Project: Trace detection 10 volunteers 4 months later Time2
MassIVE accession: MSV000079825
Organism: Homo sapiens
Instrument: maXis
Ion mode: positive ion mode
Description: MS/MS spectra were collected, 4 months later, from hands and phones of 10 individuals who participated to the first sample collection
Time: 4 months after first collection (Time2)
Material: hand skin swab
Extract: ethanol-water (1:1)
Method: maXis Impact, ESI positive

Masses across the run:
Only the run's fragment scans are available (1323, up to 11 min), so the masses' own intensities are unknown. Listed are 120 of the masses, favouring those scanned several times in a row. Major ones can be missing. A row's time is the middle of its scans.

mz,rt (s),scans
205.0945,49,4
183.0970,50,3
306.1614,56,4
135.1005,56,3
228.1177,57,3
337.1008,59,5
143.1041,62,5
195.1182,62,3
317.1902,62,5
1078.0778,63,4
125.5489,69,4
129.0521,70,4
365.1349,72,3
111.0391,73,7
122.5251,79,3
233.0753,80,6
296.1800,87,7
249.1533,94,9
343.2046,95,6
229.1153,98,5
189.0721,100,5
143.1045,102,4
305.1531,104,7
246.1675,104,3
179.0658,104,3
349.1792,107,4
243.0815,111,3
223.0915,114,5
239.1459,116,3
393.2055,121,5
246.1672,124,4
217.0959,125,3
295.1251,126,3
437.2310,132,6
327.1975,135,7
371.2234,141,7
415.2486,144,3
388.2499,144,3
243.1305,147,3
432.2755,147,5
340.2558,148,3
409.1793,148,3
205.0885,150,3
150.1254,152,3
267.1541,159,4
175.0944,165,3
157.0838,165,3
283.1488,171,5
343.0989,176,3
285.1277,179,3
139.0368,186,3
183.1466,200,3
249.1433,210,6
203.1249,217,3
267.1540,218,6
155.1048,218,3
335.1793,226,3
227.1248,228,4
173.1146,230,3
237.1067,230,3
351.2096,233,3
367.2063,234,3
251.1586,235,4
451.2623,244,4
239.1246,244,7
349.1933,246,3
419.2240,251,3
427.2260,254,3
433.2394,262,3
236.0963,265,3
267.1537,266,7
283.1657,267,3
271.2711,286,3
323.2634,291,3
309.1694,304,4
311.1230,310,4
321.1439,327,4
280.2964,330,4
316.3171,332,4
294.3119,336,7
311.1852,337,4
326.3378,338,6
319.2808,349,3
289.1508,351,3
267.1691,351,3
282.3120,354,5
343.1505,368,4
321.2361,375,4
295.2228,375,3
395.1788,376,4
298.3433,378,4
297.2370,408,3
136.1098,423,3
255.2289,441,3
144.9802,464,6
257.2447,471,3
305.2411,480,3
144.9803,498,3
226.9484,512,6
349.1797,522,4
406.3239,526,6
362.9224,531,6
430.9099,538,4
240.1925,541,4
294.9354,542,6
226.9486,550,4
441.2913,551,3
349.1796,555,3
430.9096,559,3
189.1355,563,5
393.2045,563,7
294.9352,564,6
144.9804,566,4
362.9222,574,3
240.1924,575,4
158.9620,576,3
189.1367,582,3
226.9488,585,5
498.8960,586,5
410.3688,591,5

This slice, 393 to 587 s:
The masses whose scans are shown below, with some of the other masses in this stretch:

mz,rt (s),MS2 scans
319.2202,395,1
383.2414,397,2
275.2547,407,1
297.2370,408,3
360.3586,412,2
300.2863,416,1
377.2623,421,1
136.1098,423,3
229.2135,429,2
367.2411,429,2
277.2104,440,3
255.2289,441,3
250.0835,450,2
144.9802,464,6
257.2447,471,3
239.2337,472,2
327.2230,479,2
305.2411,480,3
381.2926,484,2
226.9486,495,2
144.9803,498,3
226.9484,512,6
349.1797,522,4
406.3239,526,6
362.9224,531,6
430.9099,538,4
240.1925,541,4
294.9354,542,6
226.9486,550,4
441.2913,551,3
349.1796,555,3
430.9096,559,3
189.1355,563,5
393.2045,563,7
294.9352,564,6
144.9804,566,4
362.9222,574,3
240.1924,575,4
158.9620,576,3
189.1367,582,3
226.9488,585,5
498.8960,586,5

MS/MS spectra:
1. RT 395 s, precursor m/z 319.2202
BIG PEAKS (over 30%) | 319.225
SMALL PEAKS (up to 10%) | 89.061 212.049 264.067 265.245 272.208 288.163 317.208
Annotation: Tentative composition C18H32NaO3+. Another ion of the same compound would help confirm this.

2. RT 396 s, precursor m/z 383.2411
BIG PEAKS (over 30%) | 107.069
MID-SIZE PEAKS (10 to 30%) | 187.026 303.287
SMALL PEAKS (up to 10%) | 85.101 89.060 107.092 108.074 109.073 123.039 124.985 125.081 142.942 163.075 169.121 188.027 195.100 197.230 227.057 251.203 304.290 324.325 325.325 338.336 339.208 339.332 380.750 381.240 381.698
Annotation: C18H39O6S+; most likely C18H38O6S as [M+H]+. No structure assigned. A better scan would help confirm this. Estimated probability 0.73.
Fragment ions: m/z 303.287 C18H39O3+ (loss of SO3) | m/z 187.026 C4H11O6S+ | m/z 107.069 C4H11O3+ | m/z 89.060 C4H9O2+ | m/z 85.101 C6H13+
Possible structures for C18H38O6S [M+H]+ (probability): 2-(2-tetradecoxyethoxy)ethyl hydrogen sulfate, CCCCCCCCCCCCCCOCCOCCOS(=O)(=O)O: 46% | something else: 54%

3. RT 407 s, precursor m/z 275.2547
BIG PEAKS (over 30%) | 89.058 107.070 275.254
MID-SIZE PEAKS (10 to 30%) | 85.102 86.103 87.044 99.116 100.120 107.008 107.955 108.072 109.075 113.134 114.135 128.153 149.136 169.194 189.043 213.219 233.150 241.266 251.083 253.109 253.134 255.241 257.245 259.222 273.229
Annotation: Tentative composition C16H35O3+. A better scan would help confirm this. Much of the strong signal is not assigned to this ion.

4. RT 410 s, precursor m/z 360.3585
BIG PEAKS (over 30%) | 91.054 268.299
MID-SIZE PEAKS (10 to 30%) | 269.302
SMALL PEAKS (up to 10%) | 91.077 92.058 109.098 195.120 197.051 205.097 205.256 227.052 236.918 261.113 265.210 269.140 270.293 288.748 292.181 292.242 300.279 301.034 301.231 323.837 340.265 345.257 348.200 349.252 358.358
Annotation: Tentatively Cetalkonium, CCCCCCCCCCCCCCCC[N+](C)(C)Cc1ccccc1 or a related isomer (C25H46N, [M]+). A better scan would help confirm this. Estimated probability 0.54.
Fragment ions: m/z 268.299 C18H38N+ (loss of C7H8) | m/z 91.054 C7H7+

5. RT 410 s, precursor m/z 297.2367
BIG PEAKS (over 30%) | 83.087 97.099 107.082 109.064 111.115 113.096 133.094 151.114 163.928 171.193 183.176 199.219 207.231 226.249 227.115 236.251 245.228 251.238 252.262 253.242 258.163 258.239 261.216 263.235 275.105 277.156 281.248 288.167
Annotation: Tentative composition C16H34NaO3+. Another ion of the same compound would help confirm this.

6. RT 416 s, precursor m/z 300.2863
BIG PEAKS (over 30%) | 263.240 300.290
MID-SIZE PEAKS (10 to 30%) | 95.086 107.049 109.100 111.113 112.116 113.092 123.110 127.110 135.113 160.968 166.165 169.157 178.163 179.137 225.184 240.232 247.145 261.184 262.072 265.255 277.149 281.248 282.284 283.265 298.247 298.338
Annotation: Tentative composition C18H38NO2+. A better scan would help confirm this. Much of the strong signal is not assigned to this ion.

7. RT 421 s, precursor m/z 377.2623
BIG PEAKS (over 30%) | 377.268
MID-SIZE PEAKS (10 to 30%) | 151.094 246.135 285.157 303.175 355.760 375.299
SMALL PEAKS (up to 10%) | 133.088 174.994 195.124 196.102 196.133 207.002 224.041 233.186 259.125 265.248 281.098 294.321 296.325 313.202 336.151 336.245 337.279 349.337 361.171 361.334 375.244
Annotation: Tentative composition C21H38NaO4+. Another ion of the same compound would help confirm this.

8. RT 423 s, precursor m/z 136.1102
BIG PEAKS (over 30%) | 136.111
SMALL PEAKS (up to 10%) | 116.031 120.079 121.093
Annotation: Tentative composition C9H14N+. A better scan would help confirm this.

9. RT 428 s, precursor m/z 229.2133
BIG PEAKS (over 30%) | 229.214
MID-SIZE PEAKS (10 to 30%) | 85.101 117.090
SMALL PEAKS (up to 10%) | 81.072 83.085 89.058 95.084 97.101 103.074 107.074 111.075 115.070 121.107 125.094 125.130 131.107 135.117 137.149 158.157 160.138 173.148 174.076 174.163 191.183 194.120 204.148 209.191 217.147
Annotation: Tentative composition C14H29O2+. A better scan would help confirm this.

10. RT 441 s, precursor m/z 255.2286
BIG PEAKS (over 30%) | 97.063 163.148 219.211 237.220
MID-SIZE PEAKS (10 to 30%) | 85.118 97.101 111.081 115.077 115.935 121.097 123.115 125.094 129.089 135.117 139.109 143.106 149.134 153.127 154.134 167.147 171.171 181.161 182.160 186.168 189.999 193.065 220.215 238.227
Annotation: Tentative composition C16H31O2+.

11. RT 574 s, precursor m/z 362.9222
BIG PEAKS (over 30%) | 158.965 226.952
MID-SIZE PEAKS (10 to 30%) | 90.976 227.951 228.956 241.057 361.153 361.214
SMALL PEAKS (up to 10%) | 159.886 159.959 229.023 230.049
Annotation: Reads as inorganic or metal-containing ion. Estimated probability 0.80.

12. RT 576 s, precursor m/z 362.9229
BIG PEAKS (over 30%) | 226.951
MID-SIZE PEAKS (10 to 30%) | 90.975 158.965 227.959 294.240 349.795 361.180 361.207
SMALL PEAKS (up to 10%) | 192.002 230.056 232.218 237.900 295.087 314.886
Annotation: Reads as salt cluster ion. Estimated probability 0.80.

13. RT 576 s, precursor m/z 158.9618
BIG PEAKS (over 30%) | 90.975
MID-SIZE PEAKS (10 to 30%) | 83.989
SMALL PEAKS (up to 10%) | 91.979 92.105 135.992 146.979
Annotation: Reads as salt cluster ion. A better scan would help confirm this. Estimated probability 0.88.

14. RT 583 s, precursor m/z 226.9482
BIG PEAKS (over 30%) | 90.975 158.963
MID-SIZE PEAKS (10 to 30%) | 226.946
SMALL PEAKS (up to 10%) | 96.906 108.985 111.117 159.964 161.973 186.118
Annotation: Probably not a sample metabolite as such: salt cluster ion, C3HO4F3Na3+. A better scan would help confirm this. Estimated probability 0.74.

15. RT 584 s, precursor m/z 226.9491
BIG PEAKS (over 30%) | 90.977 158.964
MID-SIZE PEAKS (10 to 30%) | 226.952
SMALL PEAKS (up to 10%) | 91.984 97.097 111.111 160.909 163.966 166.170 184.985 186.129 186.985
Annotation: Reads as salt cluster ion. A better scan would help confirm this. Estimated probability 0.77.

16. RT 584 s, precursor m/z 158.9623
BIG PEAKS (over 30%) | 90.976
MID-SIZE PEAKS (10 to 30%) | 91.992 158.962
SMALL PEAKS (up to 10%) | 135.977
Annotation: Reads as salt cluster ion. A better scan would help confirm this. Estimated probability 0.66.

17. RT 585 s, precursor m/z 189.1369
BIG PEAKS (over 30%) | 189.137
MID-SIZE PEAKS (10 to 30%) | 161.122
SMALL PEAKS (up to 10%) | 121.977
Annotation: C12H17N2+; most likely C12H16N2 as [M+H]+. No structure assigned. A better scan would help confirm this. Estimated probability 0.82.

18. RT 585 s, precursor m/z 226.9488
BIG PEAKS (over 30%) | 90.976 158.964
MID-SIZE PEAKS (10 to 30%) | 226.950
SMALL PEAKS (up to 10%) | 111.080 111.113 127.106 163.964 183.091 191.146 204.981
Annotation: Reads as salt cluster ion. A better scan would help confirm this. Estimated probability 0.86.

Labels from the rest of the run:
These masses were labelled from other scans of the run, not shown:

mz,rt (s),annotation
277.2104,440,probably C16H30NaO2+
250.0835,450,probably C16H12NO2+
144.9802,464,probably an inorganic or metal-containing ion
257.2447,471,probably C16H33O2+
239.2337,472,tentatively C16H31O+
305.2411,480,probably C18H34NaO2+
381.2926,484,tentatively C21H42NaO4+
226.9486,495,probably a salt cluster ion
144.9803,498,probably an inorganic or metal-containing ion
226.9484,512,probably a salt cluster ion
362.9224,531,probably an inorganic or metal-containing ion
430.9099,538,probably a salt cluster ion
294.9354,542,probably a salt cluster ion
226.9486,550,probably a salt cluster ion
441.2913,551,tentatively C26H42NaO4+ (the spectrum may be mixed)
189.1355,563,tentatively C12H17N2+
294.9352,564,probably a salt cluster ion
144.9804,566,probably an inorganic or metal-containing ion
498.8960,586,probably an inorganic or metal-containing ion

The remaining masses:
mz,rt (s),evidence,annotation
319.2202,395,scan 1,tentatively C18H32NaO3+
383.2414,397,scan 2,probably C18H38O6S [M+H]+
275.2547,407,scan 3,tentatively C16H35O3+ (the spectrum may be mixed)
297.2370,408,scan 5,tentatively C16H34NaO3+
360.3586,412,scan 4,"tentatively Cetalkonium or an isomer, C25H46N [M]+, usually a lab contaminant"
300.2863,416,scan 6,tentatively C18H38NO2+ (the spectrum may be mixed)
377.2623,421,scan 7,tentatively C21H38NaO4+
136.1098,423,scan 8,tentatively C9H14N+
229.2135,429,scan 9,tentatively C14H29O2+
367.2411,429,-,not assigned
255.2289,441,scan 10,tentatively C16H31O2+
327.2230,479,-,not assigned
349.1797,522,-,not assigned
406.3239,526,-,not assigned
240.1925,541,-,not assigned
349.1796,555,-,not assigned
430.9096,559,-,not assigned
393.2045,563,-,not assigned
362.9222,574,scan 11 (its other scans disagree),probably an inorganic or metal-containing ion
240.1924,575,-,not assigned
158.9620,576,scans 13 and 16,probably a salt cluster ion
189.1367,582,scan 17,probably C12H16N2 [M+H]+
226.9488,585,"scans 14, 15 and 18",probably a salt cluster ion